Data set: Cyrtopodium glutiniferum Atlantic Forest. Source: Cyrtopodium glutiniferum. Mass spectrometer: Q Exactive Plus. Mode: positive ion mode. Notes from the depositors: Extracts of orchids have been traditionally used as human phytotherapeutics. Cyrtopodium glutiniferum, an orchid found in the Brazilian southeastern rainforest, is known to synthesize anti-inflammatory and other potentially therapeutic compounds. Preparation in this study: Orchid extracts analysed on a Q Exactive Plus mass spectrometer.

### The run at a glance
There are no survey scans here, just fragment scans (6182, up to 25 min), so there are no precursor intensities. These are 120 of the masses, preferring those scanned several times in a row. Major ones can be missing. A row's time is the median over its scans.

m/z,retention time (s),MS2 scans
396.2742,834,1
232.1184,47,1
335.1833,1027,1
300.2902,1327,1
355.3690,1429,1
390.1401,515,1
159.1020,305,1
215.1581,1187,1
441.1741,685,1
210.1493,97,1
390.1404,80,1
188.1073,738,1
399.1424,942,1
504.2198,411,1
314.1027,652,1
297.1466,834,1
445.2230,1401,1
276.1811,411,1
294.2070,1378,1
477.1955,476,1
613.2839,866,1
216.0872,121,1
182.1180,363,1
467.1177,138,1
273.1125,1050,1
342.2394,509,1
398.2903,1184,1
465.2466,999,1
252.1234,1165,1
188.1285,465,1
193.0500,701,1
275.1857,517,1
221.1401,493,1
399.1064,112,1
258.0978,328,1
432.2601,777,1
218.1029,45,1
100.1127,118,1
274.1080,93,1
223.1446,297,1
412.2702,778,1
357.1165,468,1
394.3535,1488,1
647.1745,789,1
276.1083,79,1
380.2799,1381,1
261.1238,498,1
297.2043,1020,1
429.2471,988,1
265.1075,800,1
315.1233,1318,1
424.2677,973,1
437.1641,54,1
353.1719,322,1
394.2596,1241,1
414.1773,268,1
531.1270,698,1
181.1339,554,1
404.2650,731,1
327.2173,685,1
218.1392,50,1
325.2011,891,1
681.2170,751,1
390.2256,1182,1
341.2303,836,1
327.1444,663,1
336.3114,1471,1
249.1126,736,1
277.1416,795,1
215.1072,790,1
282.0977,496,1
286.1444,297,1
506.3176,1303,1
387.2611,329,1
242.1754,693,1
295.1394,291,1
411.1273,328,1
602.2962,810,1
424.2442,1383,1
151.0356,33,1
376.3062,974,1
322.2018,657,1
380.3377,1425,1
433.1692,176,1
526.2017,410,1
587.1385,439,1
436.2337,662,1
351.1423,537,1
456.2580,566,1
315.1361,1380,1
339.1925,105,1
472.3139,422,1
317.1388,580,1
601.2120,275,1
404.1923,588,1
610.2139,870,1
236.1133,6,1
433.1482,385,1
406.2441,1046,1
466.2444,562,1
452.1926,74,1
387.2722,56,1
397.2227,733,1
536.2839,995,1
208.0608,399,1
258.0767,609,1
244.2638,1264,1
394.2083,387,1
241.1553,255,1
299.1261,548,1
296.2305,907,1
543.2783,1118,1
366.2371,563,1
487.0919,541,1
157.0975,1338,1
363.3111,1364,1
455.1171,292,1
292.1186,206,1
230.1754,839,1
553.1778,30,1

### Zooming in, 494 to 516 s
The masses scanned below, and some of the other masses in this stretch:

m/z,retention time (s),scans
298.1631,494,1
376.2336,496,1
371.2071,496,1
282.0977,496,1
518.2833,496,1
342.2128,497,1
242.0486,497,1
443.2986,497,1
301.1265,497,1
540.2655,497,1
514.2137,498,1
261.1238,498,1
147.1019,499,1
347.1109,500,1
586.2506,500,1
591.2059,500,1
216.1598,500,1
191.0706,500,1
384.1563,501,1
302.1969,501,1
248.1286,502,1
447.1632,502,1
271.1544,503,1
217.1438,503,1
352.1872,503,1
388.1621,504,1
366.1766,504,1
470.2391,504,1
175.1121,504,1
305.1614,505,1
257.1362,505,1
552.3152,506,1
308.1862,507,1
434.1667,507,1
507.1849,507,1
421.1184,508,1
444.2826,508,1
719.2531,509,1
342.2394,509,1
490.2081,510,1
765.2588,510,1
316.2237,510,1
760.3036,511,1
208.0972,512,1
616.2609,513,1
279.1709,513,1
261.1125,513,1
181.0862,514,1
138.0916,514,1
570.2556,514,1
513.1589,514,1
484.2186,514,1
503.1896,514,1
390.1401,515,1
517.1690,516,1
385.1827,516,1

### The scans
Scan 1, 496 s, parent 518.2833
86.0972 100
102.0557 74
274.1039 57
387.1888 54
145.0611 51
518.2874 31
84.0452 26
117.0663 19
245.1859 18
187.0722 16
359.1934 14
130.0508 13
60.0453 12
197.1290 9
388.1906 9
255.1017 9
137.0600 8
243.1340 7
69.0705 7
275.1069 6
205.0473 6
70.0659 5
Likely formula C22H39N5O9 ([M+H]+, ion C22H40N5O9+). (p = 0.99).
Peaks: 518.2874 precursor; 387.1888 C16H27N4O7+ (C6H13NO2 lost); 359.1934 C15H27N4O6+ (C7H13NO3 lost); 205.0473 C6H9N2O6+; 197.1290 C10H17N2O2+; 187.0722 C7H11N2O4+; 145.0611 C5H9N2O3+; 137.0600 C8H9O2+; 130.0508 C5H8NO3+; 117.0663 C4H9N2O2+; 102.0557 C4H8NO2+; 86.0972 C5H12N+; 84.0452 C4H6NO+; 70.0659 C4H8N+; 69.0705 C5H9+; 60.0453 C2H6NO+

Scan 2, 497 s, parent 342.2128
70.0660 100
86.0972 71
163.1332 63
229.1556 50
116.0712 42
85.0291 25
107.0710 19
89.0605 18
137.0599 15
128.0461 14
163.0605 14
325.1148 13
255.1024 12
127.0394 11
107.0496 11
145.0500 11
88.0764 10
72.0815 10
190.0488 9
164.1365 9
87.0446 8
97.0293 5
The ion is C14H32NO8+. (p = 1.00). Likely class: Organooxygen compounds.
Peaks: 163.1332 C8H19O3+ (C6H13NO5 lost); 163.0605 C6H11O5+; 145.0500 C6H9O4+; 137.0599 C8H9O2+; 127.0394 C6H7O3+; 107.0710 C4H11O3+; 107.0496 C7H7O+; 97.0293 C5H5O2+; 89.0605 C4H9O2+; 87.0446 C4H7O2+; 85.0291 C4H5O2+

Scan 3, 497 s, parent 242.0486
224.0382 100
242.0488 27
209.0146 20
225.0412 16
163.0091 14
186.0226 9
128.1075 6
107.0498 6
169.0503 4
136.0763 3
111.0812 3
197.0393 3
Best formula C10H11NO4S as [M+H]+; not identified further.
Peaks: 242.0488 precursor; 224.0382 C10H10NO3S+ (H2O lost); 209.0146 C9H7NO3S+•; 186.0226 C7H8NO3S+ (C3H4O lost); 169.0503 C8H9O4+ (C2H3NS lost); 163.0091 C8H5NOS+•; 107.0498 C7H7O+ (C3H5NO3S lost)

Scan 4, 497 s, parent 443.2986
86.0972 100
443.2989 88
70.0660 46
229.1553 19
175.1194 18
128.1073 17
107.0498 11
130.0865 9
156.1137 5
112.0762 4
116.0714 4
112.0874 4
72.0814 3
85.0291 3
Likely formula C20H38N6O5 ([M+H]+, ion C20H39N6O5+). (p = 0.95).
Peaks: 443.2989 precursor; 229.1553 C11H21N2O3+; 175.1194 C6H15N4O2+; 156.1137 C7H14N3O+; 130.0865 C6H12NO2+; 128.1073 C7H14NO+; 112.0762 C6H10NO+; 107.0498 C7H7O+; 86.0972 C5H12N+; 70.0660 C4H8N+

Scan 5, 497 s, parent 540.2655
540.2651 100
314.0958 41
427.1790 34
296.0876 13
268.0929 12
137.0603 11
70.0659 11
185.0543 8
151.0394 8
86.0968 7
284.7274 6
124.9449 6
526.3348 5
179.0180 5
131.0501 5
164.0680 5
Elutes with scan 1, and together they fit one molecule, C22H39N5O9, as [M+H]+ there and [M+Na]+ here. The ion is then C22H39N5NaO9+.
Peaks: 540.2651 precursor; 314.0958 C7H16N5O9+; 296.0876 C10H15N3NaO6+; 185.0543 C5H10N2NaO4+; 164.0680 C4H10N3O4+; 151.0394 C8H7O3+; 137.0603 C8H9O2+; 131.0501 C9H7O+; 86.0968 C5H12N+; 70.0659 C4H8N+

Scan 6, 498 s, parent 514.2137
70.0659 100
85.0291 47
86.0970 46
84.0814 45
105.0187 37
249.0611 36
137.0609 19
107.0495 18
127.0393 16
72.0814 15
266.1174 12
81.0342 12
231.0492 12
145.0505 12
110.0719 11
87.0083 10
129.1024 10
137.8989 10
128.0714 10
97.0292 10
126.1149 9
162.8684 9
The ion is C20H36NO14+. (p = 0.94).
Peaks: 249.0611 C9H13O8+; 145.0505 C6H9O4+; 137.0609 C8H9O2+; 127.0393 C6H7O3+; 107.0495 C7H7O+; 105.0187 C3H5O4+; 97.0292 C5H5O2+; 87.0083 C3H3O3+; 85.0291 C4H5O2+; 81.0342 C5H5O+

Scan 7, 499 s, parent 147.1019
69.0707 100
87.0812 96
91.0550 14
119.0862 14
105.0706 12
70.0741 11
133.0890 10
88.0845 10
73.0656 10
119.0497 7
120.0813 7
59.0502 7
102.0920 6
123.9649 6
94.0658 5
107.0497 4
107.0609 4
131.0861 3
Likely formula C7H14O3 ([M+H]+, ion C7H15O3+). (p = 0.99).
Peaks: 87.0812 C5H11O+ (C2H4O2 lost); 73.0656 C4H9O+ (C3H6O2 lost); 69.0707 C5H9+ (C2H6O3 lost); 59.0502 C3H7O+ (C4H8O2 lost)

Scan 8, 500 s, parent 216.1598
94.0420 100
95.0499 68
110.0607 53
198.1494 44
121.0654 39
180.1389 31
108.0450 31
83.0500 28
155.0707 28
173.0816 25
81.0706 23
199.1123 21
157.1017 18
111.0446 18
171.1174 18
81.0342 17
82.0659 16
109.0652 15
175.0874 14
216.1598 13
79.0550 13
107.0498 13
The ion is C11H22NO3+. (p = 0.96).
Peaks: 216.1598 precursor; 198.1494 C11H20NO2+ (H2O lost); 180.1389 C11H18NO+ (2 H2O lost); 121.0654 C8H9O+; 111.0446 C6H7O2+; 110.0607 C6H8NO+; 109.0652 C7H9O+; 108.0450 C6H6NO+; 107.0498 C7H7O+; 95.0499 C6H7O+; 94.0420 C6H6O+•; 83.0500 C5H7O+ (C6H15NO2 lost); 82.0659 C5H8N+ (C6H14O3 lost); 81.0706 C6H9+ (C5H13NO3 lost); 81.0342 C5H5O+; 79.0550 C6H7+

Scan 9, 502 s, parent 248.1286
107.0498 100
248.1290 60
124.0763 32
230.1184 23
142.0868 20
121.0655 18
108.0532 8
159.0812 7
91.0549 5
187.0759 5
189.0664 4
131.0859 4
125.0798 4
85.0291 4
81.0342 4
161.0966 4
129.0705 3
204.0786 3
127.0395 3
Likely formula C14H17NO3 ([M+H]+, ion C14H18NO3+). (p = 0.82).
Peaks: 248.1290 precursor; 230.1184 C14H16NO2+ (H2O lost); 187.0759 C12H11O2+ (C2H7NO lost); 159.0812 C11H11O+ (C3H7NO2 lost); 142.0868 C7H12NO2+ (C7H6O lost); 131.0859 C10H11+ (C4H7NO3 lost); 124.0763 C7H10NO+ (C7H8O2 lost); 121.0655 C8H9O+ (C6H9NO2 lost); 107.0498 C7H7O+ (C7H11NO2 lost); 91.0549 C7H7+ (C7H11NO3 lost); 85.0291 C4H5O2+ (C10H13NO lost)

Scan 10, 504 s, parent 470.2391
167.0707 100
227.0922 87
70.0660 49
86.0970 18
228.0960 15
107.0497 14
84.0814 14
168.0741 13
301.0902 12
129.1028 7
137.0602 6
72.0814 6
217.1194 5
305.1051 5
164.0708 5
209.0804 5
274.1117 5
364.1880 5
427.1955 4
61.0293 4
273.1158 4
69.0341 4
The ion is C23H36NO9+. (p = 0.96).
Peaks: 227.0922 C11H15O5+; 167.0707 C9H11O3+; 164.0708 C9H10NO2+; 137.0602 C8H9O2+; 107.0497 C7H7O+; 69.0341 C4H5O+; 61.0293 C2H5O2+

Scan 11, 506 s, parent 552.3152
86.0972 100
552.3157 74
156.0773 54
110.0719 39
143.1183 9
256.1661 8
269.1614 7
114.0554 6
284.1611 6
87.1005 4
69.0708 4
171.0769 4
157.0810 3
The ion is C25H42N7O7+. (p = 0.99). Likely class: Polypeptides.
Peaks: 552.3157 precursor; 256.1661 C12H22N3O3+; 156.0773 C6H10N3O2+; 143.1183 C7H15N2O+; 114.0554 C5H8NO2+; 110.0719 C5H8N3+; 86.0972 C5H12N+; 69.0708 C5H9+

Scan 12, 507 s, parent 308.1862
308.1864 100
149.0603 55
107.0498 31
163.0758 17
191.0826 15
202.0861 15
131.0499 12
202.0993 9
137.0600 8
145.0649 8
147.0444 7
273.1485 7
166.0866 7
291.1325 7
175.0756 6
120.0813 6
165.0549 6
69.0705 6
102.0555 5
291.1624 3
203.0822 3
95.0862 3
The ion is C17H26NO4+. (p = 0.98).
Peaks: 308.1864 precursor; 202.0993 C13H14O2+•; 175.0756 C11H11O2+ (C6H15NO2 lost); 166.0866 C9H12NO2+ (C8H14O2 lost); 165.0549 C9H9O3+ (C8H17NO lost); 163.0758 C10H11O2+ (C7H15NO2 lost); 149.0603 C9H9O2+ (C8H17NO2 lost); 147.0444 C9H7O2+ (C8H19NO2 lost); 145.0649 C10H9O+ (C7H17NO3 lost); 137.0600 C8H9O2+ (C9H17NO2 lost); 131.0499 C9H7O+ (C8H19NO3 lost); 120.0813 C8H10N+ (C9H16O4 lost); 107.0498 C7H7O+; 102.0555 C4H8NO2+; 95.0862 C7H11+; 69.0705 C5H9+

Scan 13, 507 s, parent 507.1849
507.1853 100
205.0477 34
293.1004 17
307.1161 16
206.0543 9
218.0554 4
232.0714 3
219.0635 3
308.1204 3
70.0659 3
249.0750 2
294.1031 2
Likely formula C23H32O11 ([M+Na]+, ion C23H32NaO11+). (p = 0.97).
Peaks: 507.1853 precursor; 307.1161 C14H20NaO6+; 293.1004 C13H18NaO6+; 249.0750 C11H14NaO5+; 219.0635 C10H12NaO4+; 218.0554 C10H11NaO4+•; 205.0477 C9H10NaO4+

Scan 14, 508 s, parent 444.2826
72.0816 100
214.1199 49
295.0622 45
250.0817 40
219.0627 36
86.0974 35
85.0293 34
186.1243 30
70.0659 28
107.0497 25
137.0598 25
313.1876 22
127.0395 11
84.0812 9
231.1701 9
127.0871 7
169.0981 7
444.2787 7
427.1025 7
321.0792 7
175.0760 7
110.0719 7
Tentative composition C20H38N5O6+. (p = 0.60).
Peaks: 219.0627 C7H11N2O6+; 214.1199 C9H16N3O3+; 186.1243 C8H16N3O2+; 175.0760 C11H11O2+; 169.0981 C8H13N2O2+; 137.0598 C8H9O2+; 127.0871 C6H11N2O+; 127.0395 C6H7O3+; 110.0719 C5H8N3+; 107.0497 C7H7O+; 86.0974 C5H12N+; 85.0293 C4H5O2+; 84.0812 C5H10N+; 72.0816 C4H10N+; 70.0659 C4H8N+

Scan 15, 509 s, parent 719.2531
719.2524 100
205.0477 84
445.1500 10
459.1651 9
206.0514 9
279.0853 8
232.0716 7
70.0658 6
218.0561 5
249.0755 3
Likely formula C33H44O16 ([M+Na]+, ion C33H44NaO16+). (p = 0.91).
Possible structures for C33H44O16 [M+Na]+ (probability): COc1cc(C(O)C(CO)Oc2c(OC)cc(C(O)C(CO)Oc3c(OC)cc(C(O)C(O)CO)cc3OC)cc2OC)cc(OC)c1O (in silico) 21%; other 79%
Peaks: 719.2524 precursor; 459.1651 C22H28NaO9+; 445.1500 C21H26NaO9+; 279.0853 C12H16NaO6+; 205.0477 C9H10NaO4+

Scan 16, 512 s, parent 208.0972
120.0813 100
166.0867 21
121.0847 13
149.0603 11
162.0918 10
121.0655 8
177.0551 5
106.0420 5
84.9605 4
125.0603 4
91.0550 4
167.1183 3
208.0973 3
[M+H]+ of C11H13NO3. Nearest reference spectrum N-acetylphenylalanine, CC(=O)NC(Cc1ccccc1)C(=O)O; the fit is partial, so an isomer is as likely. Belongs to Organic acids and derivatives / Carboxylic acids and derivatives.
Peaks: 208.0973 precursor; 166.0867 C9H12NO2+ (C2H2O lost); 162.0918 C10H12NO+ (CH2O2 lost); 149.0603 C9H9O2+ (C2H5NO lost); 120.0813 C8H10N+ (C3H4O3 lost)

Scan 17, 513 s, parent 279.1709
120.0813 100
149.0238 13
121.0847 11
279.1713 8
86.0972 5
Neutral formula C15H22N2O3 ([M+H]+); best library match H-Phe-Leu-OH, SMILES CC(C)CC(NC(=O)C(N)Cc1ccccc1)C(=O)O. Ambiguous: Phenylalanylisoleucine (CCC(C)C(NC(=O)C(N)Cc1ccccc1)C(=O)O) fits too. (Carboxylic acids and derivatives).
Peaks: 279.1713 precursor; 120.0813 C8H10N+ (C7H13NO3 lost); 86.0972 C5H12N+ (C10H11NO3 lost)

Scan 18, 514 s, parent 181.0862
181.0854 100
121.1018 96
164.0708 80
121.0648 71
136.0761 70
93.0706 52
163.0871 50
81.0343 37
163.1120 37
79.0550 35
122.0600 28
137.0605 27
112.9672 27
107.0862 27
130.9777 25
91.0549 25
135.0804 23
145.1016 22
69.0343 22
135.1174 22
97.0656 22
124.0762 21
The ion is C10H13O3+. (p = 0.99).
Peaks: 181.0854 precursor; 137.0605 C8H9O2+ (C2H4O lost); 135.0804 C9H11O+ (CH2O2 lost); 121.0648 C8H9O+ (C2H4O2 lost); 107.0862 C8H11+ (C2H2O3 lost); 97.0656 C6H9O+ (C4H4O2 lost); 93.0706 C7H9+ (C3H4O3 lost); 91.0549 C7H7+ (C3H6O3 lost); 81.0343 C5H5O+ (C5H8O2 lost); 79.0550 C6H7+ (C4H6O3 lost); 69.0343 C4H5O+ (C6H8O2 lost)

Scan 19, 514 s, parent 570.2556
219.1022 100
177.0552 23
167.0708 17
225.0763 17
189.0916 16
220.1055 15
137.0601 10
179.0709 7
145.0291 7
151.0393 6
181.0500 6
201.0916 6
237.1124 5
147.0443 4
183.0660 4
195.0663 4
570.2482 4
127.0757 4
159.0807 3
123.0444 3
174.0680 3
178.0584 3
Likely formula C27H36O12 ([M+NH4]+, ion C27H40NO12+). (p = 0.99). Likely class: Lignan glycosides.
Peaks: 237.1124 C13H17O4+; 225.0763 C11H13O5+; 219.1022 C13H15O3+; 201.0916 C13H13O2+; 189.0916 C12H13O2+; 181.0500 C9H9O4+; 179.0709 C10H11O3+; 177.0552 C10H9O3+; 167.0708 C9H11O3+; 151.0393 C8H7O3+; 145.0291 C9H5O2+; 137.0601 C8H9O2+

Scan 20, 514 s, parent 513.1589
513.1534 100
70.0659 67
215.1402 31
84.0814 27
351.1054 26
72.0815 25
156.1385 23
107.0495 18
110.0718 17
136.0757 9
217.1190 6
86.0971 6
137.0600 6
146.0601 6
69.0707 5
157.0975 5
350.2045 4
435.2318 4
Small ions: 157.0975 C7H13N2O2+, 110.0718 C5H8N3+, 107.0495 C7H7O+, 86.0971 C5H12N+, 84.0814 C5H10N+, 72.0815 C4H10N+, 70.0659 C4H8N+, 69.0707 C5H9+. Often a marker: 110.0718 (histidine immonium), 84.0814 (lysine or pipecolate immonium), 70.0659 (proline immonium); isomers are possible.

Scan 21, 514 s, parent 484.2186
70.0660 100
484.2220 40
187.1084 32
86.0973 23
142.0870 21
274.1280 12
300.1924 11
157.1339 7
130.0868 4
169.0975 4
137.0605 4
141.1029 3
Formula candidates: C24H30N5O6+, score 0.09. Small ions: 157.1339 C8H17N2O+, 142.0870 C7H12NO2+, 86.0973 C5H12N+, 70.0660 C4H8N+. Often a marker: 70.0660 (proline immonium); isomers are possible.

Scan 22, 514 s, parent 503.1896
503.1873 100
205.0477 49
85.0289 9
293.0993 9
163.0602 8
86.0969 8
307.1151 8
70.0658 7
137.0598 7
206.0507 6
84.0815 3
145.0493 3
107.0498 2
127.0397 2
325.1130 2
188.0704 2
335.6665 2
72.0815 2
Small ions: 86.0969 C5H12N+, 85.0289 C4H5O2+, 84.0815 C5H10N+, 70.0658 C4H8N+. Often a marker: 86.0969 (leucine or isoleucine immonium); isomers are possible.

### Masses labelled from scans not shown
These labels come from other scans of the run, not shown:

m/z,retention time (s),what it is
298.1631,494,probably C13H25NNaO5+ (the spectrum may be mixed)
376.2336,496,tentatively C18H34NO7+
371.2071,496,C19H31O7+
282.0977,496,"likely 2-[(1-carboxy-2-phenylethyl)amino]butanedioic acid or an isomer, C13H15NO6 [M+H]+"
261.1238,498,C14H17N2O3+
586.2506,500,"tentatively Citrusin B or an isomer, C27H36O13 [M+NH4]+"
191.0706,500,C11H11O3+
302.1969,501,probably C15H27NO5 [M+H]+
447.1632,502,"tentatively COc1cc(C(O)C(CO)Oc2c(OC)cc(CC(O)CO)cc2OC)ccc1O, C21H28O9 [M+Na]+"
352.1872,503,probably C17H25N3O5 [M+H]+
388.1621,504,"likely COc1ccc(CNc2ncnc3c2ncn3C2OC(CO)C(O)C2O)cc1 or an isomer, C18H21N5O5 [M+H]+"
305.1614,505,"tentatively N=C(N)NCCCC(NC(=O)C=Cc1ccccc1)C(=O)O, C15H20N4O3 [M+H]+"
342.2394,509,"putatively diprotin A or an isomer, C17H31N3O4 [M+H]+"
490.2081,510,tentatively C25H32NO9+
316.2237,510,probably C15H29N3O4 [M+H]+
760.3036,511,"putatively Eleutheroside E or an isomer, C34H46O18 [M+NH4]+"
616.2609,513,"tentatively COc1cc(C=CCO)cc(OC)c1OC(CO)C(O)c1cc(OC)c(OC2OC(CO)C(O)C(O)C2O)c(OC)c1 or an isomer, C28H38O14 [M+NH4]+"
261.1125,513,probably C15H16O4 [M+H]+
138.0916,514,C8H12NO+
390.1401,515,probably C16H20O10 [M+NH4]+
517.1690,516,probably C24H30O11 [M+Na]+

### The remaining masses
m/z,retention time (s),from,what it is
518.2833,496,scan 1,probably C22H39N5O9 [M+H]+
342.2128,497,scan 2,C14H32NO8+
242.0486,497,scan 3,probably C10H11NO4S [M+H]+
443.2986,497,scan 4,probably C20H38N6O5 [M+H]+
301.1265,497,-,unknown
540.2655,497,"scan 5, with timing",probably [M+Na]+ of the molecule that gives 518.2833 (C22H39N5O9)
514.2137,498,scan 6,C20H36NO14+
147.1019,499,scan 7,probably C7H14O3 [M+H]+
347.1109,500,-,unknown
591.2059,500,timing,probably [M+Na]+ of the molecule that gives 586.2506 (tentatively Citrusin B or an isomer)
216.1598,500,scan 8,C11H22NO3+
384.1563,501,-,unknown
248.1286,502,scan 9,probably C14H17NO3 [M+H]+
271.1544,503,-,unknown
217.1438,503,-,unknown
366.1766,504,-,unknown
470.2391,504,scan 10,C23H36NO9+
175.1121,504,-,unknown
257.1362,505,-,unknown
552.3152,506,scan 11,C25H42N7O7+
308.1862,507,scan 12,C17H26NO4+
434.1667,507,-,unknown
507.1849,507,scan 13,probably C23H32O11 [M+Na]+
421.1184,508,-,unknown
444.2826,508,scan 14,tentatively C20H38N5O6+
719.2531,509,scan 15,probably C33H44O16 [M+Na]+
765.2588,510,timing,probably [M+Na]+ of the molecule that gives 760.3036 (putatively Eleutheroside E or an isomer)
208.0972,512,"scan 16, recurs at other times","tentatively N-acetylphenylalanine or an isomer, C11H13NO3 [M+H]+ (perhaps background, or a peak's tail)"
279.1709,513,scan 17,"putatively H-Phe-Leu-OH or an isomer, C15H22N2O3 [M+H]+"
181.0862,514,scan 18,C10H13O3+
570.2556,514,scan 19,probably C27H36O12 [M+NH4]+
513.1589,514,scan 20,unknown
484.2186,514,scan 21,unknown
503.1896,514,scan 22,unknown
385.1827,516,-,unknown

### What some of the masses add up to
- At 496 s, 2 masses probably come from one molecule, C22H39N5O9: 518.2833 [M+H]+ and 540.2655 [M+Na]+.
- At 500 s, 2 masses probably come from one molecule, tentatively Citrusin B or an isomer (C27H36O13): 586.2506 [M+NH4]+ and 591.2059 [M+Na]+.
- At 511 s, 2 masses probably come from one molecule, putatively Eleutheroside E or an isomer (C34H46O18): 760.3036 [M+NH4]+ and 765.2588 [M+Na]+.